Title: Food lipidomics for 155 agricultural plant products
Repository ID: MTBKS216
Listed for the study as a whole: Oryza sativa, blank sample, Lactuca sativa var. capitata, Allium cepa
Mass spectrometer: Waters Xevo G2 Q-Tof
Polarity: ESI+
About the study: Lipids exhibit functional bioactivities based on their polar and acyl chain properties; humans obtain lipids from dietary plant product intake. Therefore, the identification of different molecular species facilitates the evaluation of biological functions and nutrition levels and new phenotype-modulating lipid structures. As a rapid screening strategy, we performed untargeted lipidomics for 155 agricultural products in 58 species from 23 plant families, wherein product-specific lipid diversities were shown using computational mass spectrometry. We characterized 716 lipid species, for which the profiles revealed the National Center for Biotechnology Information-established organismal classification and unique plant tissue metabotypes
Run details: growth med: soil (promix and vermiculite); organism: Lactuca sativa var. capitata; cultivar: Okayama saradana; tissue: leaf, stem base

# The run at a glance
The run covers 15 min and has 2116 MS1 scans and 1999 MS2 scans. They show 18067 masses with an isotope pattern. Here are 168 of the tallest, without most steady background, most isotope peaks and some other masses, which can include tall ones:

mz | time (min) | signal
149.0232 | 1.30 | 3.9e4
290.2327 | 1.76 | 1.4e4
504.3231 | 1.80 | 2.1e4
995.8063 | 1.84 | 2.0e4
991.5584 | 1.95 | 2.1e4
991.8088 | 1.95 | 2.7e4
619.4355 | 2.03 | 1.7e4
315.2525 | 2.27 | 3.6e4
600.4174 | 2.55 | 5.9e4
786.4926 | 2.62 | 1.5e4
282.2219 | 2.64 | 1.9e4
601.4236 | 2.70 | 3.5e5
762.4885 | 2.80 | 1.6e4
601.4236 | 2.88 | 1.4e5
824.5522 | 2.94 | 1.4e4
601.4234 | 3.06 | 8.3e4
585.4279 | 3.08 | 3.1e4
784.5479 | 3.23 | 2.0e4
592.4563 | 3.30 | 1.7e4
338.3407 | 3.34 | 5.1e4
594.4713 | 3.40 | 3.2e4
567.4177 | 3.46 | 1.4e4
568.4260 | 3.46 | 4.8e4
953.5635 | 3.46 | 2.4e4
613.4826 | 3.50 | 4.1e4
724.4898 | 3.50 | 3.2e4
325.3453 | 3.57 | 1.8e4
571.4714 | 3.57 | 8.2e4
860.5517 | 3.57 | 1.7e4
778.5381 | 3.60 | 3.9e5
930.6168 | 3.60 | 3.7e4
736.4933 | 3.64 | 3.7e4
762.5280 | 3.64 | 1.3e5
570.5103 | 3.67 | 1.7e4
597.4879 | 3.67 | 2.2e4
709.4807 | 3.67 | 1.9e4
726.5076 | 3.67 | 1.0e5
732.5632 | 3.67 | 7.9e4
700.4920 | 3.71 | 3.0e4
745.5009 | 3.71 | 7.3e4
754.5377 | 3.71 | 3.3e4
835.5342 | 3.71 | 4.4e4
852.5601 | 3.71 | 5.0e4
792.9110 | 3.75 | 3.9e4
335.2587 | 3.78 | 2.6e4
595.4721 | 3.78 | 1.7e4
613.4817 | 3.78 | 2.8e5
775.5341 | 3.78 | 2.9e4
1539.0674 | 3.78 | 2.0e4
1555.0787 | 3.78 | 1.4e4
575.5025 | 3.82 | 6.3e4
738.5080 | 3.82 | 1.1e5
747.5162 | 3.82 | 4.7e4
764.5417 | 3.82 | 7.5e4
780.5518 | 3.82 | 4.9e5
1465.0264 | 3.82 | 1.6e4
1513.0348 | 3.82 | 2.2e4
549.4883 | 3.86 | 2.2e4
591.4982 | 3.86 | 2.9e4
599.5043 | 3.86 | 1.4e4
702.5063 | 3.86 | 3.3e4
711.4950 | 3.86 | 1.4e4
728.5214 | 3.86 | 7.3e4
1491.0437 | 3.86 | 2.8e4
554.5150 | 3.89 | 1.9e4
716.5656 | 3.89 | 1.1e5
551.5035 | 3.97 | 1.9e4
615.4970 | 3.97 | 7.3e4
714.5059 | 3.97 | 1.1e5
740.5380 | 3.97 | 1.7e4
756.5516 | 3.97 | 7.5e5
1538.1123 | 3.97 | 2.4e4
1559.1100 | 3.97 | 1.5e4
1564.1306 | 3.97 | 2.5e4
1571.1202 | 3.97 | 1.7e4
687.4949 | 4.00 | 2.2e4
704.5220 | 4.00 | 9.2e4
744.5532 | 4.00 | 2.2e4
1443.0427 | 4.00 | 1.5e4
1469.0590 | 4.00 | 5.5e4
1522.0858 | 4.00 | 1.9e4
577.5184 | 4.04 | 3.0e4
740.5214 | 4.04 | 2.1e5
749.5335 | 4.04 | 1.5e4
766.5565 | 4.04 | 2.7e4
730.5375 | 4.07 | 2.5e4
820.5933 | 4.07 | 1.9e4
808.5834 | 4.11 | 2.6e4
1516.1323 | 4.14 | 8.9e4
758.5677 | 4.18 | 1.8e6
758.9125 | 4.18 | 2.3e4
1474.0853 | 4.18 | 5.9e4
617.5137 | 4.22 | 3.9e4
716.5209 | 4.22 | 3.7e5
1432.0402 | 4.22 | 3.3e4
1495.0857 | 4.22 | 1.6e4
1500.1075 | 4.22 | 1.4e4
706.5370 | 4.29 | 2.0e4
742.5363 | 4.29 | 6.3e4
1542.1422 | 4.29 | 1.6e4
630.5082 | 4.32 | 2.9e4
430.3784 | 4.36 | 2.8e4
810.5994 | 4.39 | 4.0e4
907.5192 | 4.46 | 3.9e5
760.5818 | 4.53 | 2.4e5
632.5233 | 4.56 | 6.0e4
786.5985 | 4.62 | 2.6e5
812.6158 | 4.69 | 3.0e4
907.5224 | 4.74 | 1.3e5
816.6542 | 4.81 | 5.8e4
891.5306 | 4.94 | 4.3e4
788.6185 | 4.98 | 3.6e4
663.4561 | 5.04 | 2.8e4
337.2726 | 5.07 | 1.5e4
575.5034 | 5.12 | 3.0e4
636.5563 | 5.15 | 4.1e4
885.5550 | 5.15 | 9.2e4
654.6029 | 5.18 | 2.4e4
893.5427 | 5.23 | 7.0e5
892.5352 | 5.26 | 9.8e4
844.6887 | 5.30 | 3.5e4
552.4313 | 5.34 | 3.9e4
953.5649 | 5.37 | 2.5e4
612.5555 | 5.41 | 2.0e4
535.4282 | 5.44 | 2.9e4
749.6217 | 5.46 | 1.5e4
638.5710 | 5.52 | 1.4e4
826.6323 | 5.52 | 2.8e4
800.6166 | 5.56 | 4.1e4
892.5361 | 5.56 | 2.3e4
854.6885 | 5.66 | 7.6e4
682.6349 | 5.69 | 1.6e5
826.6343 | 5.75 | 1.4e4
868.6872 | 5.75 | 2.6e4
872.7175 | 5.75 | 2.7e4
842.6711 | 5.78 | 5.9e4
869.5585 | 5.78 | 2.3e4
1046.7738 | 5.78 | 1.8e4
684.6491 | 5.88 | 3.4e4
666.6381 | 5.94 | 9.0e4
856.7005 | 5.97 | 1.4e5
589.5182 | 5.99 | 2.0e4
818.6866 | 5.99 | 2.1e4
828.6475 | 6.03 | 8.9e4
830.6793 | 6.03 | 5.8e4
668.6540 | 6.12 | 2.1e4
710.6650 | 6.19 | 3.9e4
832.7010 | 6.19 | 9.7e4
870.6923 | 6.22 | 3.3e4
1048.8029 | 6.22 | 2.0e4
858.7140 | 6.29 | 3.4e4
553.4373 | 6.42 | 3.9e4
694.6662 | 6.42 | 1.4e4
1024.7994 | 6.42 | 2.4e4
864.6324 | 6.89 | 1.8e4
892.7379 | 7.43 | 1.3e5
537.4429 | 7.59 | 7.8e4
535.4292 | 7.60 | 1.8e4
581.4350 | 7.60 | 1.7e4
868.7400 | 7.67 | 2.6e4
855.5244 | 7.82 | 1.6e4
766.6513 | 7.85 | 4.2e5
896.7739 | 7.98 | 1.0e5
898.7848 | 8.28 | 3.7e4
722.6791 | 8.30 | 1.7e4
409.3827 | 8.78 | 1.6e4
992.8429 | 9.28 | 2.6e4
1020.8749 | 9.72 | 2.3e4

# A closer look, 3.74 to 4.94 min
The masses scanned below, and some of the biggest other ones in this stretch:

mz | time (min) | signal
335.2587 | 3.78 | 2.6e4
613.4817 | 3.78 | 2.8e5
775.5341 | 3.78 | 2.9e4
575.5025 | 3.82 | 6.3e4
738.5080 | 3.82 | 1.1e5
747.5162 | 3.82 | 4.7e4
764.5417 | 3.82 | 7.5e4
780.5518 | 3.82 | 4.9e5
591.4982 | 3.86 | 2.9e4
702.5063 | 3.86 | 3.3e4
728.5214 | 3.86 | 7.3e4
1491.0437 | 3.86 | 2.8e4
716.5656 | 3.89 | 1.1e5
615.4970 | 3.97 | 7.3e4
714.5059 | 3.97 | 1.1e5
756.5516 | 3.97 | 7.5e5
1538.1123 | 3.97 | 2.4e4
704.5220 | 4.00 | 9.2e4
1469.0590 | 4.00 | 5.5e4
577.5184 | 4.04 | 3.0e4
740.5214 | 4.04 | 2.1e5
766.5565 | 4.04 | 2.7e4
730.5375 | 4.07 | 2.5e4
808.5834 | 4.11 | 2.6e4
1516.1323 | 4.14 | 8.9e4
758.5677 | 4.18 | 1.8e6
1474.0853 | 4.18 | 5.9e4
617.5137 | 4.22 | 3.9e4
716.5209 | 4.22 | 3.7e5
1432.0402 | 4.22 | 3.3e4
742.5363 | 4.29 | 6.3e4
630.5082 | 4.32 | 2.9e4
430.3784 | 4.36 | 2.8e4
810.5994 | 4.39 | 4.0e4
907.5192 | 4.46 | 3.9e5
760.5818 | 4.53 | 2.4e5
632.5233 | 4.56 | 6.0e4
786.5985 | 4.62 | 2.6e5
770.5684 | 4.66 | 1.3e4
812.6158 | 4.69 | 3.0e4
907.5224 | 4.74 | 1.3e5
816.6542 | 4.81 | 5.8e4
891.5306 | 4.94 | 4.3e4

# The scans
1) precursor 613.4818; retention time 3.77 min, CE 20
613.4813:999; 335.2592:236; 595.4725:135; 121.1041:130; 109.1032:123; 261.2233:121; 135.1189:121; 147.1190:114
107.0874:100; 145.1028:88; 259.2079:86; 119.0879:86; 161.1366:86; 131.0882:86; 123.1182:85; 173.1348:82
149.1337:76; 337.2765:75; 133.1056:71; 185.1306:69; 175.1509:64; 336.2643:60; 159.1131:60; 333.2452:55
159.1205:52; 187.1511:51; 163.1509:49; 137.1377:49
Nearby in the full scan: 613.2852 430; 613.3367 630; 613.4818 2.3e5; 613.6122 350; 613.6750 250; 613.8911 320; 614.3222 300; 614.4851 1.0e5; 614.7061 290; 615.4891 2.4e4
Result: Composition C39H65O5+; not identified further. This scan alone may not settle the call.

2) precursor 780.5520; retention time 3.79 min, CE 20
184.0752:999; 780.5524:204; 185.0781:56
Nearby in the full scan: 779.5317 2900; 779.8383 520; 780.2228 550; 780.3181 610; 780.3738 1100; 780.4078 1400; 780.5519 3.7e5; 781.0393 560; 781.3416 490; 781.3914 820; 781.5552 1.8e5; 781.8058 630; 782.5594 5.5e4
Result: C44H79NO8P+; most likely C44H78NO8P as [M+H]+. No structure assigned. Class: Glycerophospholipids. This scan alone may not settle the call.
Assigned peaks:
  780.5524 C44H79NO8P+ precursor
  184.0752 C12H10NO+

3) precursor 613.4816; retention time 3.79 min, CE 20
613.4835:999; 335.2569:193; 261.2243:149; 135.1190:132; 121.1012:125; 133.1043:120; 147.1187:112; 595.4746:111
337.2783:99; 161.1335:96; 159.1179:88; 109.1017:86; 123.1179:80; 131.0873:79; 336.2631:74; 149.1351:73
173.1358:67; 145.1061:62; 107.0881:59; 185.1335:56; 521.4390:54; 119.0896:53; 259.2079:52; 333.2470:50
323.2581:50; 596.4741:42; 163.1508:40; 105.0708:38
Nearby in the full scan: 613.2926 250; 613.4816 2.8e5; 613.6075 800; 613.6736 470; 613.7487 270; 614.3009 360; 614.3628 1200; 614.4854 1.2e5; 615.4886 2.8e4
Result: Composition C39H65O5+; not identified further. This scan alone may not settle the call.

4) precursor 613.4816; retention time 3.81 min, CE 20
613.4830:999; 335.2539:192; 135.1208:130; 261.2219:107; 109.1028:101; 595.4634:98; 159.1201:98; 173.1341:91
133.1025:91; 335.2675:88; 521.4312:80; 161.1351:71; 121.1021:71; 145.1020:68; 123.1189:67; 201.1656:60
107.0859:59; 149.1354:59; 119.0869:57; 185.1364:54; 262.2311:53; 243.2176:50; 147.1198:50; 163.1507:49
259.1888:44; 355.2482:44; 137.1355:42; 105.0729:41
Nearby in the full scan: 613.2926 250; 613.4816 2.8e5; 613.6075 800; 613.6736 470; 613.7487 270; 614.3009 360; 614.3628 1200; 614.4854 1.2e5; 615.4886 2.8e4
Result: Composition C39H65O5+; not identified further. This scan alone may not settle the call.

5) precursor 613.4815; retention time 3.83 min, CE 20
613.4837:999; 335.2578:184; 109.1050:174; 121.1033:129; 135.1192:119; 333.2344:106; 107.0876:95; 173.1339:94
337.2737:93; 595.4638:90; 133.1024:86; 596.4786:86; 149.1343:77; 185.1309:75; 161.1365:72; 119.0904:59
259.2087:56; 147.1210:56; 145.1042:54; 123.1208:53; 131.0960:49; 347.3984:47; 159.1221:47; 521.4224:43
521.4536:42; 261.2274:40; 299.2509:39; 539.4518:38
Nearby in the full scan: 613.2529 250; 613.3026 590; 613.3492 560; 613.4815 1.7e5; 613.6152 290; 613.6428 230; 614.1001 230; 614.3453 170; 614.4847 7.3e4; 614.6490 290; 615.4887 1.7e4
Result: Composition C39H65O5+; not identified further. This scan alone may not settle the call.

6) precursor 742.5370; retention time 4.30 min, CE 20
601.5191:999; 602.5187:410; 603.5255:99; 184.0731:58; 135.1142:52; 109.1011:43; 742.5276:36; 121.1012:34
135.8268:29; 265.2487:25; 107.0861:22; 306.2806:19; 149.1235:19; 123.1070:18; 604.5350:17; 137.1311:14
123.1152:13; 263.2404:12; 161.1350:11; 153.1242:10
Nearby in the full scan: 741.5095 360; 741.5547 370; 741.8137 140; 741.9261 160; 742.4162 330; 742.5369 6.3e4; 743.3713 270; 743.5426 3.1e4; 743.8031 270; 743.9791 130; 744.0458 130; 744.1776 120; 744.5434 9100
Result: Composition C41H77NO8P+; not identified further. Class: Glycerophospholipids.
Assigned peaks:
  601.5191 C39H69O4+
  184.0731 C5H15NO4P+
  109.1011 C8H13+

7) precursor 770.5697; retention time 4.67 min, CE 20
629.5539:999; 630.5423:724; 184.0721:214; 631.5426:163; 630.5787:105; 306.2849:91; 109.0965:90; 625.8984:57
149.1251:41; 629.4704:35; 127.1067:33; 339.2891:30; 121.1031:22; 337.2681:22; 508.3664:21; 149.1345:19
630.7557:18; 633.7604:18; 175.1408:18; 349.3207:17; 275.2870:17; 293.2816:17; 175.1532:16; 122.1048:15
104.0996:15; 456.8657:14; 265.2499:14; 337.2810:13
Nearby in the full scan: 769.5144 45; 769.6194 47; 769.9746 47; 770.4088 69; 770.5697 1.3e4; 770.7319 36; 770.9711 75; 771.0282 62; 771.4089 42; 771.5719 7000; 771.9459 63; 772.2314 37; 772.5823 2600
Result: Tentative composition C43H81NO8P+. Class: Glycerophospholipids. This scan alone may not settle the call.
Assigned peaks:
  631.5426 C37H76O5P+
  629.5539 C41H73O4+
  184.0721 C5H15NO4P+

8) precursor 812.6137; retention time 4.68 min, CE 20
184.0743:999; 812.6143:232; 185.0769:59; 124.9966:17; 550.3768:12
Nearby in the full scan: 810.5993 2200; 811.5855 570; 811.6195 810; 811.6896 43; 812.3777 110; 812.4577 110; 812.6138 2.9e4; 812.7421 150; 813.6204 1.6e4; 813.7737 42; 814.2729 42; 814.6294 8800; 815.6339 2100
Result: [M+H]+ of PC 38:3, C46H86NO8P.

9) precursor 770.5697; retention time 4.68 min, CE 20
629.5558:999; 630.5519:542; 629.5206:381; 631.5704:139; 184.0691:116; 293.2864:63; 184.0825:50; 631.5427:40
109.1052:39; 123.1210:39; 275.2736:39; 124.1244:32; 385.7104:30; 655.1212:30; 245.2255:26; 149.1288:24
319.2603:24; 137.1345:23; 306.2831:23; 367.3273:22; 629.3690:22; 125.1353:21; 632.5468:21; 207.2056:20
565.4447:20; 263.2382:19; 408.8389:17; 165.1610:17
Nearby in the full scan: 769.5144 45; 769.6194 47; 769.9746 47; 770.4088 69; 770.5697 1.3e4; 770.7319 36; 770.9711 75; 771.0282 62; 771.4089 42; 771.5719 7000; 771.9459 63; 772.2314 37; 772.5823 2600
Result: Composition C43H81NO8P+; not identified further.

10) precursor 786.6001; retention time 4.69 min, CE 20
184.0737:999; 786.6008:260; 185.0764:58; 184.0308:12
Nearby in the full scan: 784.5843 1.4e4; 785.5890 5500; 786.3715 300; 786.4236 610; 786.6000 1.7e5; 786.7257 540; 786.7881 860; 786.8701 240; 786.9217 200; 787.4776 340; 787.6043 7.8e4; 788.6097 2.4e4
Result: Tentative composition C44H85NO8P+. Class: Glycerophospholipids.
Assigned peaks:
  786.6008 C44H85NO8P+ precursor
  184.0737 C5H15NO4P+

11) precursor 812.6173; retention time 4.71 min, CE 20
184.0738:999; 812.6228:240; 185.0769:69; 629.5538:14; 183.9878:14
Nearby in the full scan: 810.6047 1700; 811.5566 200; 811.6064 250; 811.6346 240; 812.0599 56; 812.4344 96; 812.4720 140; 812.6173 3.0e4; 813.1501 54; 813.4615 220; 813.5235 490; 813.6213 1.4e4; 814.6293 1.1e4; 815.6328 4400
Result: C46H87NO8P+; most likely C46H86NO8P as [M+H]+. No structure assigned. Class: Glycerophospholipids.
Assigned peaks:
  812.6228 C46H87NO8P+ precursor
  184.0738 C5H15NO4P+

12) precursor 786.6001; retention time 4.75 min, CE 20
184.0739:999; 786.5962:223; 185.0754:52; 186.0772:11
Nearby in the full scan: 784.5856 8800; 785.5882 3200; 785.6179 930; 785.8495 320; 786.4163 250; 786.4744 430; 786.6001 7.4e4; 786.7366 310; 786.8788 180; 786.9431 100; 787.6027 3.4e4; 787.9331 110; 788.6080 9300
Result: Tentative composition C44H85NO8P+. Class: Glycerophospholipids.
Assigned peaks:
  786.5962 C44H85NO8P+ precursor
  184.0739 C5H15NO4P+

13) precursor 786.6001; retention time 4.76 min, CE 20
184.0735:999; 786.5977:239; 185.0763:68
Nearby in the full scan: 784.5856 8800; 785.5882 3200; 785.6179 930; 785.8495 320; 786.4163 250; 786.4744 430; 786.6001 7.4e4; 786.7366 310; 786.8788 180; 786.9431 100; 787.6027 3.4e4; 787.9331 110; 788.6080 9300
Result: Tentative composition C44H85NO8P+. Class: Glycerophospholipids.
Assigned peaks:
  786.5977 C44H85NO8P+ precursor
  184.0735 C5H15NO4P+

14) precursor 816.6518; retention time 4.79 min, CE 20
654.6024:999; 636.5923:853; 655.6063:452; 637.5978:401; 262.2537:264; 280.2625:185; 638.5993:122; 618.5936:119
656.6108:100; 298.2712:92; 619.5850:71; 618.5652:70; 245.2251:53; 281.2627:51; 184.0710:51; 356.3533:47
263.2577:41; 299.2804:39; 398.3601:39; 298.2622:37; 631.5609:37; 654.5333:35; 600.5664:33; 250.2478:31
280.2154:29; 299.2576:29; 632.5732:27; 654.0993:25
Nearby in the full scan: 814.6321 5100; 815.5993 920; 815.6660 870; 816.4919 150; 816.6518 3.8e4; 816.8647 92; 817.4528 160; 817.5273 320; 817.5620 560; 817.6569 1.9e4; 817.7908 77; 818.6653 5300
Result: A weak lead: HexCer 40:1;O4, C46H89NO10, [M+H]+.
Assigned peaks:
  654.6024 C40H80NO5+
  636.5923 C40H78NO4+
  619.5850 C44H75O+
  618.5652 C36H76NO6+
  356.3533 C22H46NO2+
  280.2625 C18H34NO+
  262.2537 C18H32N+
  245.2251 C18H29+

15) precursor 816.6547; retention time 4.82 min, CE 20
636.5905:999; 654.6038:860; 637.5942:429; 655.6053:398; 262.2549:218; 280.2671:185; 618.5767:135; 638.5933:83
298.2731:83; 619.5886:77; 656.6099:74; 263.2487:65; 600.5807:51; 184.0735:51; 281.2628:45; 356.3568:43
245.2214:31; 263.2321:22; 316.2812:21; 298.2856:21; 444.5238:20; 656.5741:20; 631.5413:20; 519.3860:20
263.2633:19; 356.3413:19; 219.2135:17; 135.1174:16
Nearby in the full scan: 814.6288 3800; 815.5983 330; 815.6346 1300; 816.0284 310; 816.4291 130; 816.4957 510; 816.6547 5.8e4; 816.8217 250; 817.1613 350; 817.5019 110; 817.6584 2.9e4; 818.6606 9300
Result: A weak lead: HexCer 40:1;O4, C46H89NO10, [M+H]+.
Assigned peaks:
  654.6038 C40H80NO5+
  636.5905 C40H78NO4+
  618.5767 C44H74O+•
  298.2731 C18H36NO2+
  262.2549 C18H32N+

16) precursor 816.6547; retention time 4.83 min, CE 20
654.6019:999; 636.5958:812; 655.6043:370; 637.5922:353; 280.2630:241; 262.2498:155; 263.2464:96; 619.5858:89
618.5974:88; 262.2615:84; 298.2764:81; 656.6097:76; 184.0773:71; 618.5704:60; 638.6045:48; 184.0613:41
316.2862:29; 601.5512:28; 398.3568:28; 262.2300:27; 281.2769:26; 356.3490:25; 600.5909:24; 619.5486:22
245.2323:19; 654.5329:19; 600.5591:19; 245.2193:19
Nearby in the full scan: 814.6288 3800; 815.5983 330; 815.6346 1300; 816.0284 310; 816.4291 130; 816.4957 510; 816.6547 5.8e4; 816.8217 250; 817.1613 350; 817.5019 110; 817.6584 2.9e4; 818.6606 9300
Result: A weak lead: HexCer 40:1;O4, C46H89NO10, [M+H]+.
Assigned peaks:
  654.6019 C40H80NO5+
  638.6045 C40H80NO4+
  637.5922 C44H77O2+
  636.5958 C40H78NO4+
  619.5858 C44H75O+
  618.5974 C44H76N+
  618.5704 C36H76NO6+
  280.2630 C18H34NO+
  184.0613 C8H10NO4+

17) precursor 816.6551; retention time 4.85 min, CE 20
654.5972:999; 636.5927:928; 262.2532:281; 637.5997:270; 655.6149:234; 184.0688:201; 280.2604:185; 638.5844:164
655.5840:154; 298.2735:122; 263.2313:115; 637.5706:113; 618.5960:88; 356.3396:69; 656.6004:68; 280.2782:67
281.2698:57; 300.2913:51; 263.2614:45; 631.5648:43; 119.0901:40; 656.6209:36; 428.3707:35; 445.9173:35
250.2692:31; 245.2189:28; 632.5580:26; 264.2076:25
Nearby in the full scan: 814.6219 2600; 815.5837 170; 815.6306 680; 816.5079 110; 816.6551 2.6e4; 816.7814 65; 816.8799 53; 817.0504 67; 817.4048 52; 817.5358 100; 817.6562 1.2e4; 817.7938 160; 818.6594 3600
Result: A weak lead: HexCer 40:1;O4, C46H89NO10, [M+H]+.
Assigned peaks:
  656.6004 C43H78NO3+
  655.5840 C40H79O6+
  654.5972 C44H78O3+•
  636.5927 C40H78NO4+
  618.5960 C44H76N+
  300.2913 C18H38NO2+
  298.2735 C18H36NO2+
  262.2532 C18H32N+

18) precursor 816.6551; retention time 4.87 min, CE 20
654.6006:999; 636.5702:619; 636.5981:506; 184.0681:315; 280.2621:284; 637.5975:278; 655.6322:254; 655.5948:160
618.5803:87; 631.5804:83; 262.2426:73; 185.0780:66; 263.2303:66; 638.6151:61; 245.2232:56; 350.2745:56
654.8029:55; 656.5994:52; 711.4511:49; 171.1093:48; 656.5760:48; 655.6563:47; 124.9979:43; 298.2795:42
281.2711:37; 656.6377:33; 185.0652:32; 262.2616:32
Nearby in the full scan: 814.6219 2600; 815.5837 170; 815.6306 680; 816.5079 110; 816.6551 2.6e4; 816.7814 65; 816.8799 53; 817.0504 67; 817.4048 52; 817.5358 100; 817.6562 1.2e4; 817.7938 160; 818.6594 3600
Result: C46H90NO10+; most likely C46H89NO10 as [M+H]+. No structure assigned. Class: Sphingolipids. This scan alone may not settle the call.
Assigned peaks:
  655.6563 C42H87O4+
  655.5948 C43H77NO3+•
  654.6006 C40H80NO5+
  636.5702 C43H74NO2+
  618.5803 C40H76NO3+
  280.2621 C18H34NO+

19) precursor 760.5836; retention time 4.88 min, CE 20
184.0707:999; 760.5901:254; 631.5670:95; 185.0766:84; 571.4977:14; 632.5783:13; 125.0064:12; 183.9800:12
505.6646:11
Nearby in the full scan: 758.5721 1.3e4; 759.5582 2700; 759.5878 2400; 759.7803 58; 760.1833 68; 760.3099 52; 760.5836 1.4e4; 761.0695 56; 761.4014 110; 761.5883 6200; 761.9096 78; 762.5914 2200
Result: Composition C42H83NO8P+; not identified further. This scan alone may not settle the call.

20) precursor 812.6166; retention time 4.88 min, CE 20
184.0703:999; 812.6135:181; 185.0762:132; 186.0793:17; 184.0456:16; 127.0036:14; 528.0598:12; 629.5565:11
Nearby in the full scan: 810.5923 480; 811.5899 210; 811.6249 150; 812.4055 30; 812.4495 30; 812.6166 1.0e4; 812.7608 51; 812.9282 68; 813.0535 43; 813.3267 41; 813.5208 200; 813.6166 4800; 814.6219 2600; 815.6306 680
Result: Composition C46H87NO8P+; not identified further. This scan alone may not settle the call.

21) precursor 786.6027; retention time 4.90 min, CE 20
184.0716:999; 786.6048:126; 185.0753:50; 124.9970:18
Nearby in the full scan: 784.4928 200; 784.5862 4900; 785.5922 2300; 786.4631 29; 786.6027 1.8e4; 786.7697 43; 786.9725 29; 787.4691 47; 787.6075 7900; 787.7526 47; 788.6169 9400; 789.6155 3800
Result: Composition C44H85NO8P+; not identified further. This scan alone may not settle the call.

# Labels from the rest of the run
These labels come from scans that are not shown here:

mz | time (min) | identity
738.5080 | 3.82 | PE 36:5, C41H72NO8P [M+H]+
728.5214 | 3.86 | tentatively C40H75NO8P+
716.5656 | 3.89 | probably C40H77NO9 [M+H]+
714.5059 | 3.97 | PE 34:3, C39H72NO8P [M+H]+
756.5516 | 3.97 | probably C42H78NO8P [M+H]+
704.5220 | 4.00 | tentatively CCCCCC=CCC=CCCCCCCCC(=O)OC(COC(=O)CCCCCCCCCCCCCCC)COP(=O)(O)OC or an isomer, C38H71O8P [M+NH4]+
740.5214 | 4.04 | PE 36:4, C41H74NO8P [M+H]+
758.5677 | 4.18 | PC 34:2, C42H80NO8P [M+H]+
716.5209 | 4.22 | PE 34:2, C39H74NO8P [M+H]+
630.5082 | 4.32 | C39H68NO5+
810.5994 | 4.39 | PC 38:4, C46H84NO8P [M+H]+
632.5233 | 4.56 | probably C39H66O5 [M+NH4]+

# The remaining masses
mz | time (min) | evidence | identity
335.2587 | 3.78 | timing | probably an in-source fragment of the molecule that gives 613.4817 (C39H65O5+)
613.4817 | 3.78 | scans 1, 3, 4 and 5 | probably C39H65O5+
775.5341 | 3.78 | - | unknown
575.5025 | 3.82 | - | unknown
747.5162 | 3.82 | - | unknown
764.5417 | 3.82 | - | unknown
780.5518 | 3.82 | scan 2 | probably C44H78NO8P [M+H]+
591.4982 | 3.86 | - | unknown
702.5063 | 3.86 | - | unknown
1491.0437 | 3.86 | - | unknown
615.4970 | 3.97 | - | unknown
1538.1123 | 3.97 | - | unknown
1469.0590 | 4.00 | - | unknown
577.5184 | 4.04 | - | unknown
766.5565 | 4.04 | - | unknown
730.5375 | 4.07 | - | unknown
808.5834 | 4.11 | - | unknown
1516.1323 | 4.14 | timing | probably [2M+H]+ of the molecule that gives 758.5677 (PC 34:2)
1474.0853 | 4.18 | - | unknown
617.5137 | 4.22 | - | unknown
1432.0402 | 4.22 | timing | probably [2M+H]+ of the molecule that gives 716.5209 (PE 34:2)
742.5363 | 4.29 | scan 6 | C41H77NO8P+
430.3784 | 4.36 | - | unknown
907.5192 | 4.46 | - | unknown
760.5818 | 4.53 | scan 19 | probably C42H83NO8P+
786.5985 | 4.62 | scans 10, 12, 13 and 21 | tentatively C44H85NO8P+
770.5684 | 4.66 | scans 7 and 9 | tentatively C43H81NO8P+
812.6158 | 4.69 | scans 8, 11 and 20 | PC 38:3, C46H86NO8P [M+H]+
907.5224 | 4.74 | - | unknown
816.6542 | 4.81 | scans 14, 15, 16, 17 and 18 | tentatively HexCer 40:1;O4, C46H89NO10 [M+H]+
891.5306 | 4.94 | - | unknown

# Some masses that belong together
- At 4.18 min, 2 masses probably come from one molecule, PC 34:2 (C42H80NO8P): 758.5677 [M+H]+ and 1516.1323 [2M+H]+.
- At 4.22 min, 2 masses probably come from one molecule, PE 34:2 (C39H74NO8P): 716.5209 [M+H]+ and 1432.0402 [2M+H]+.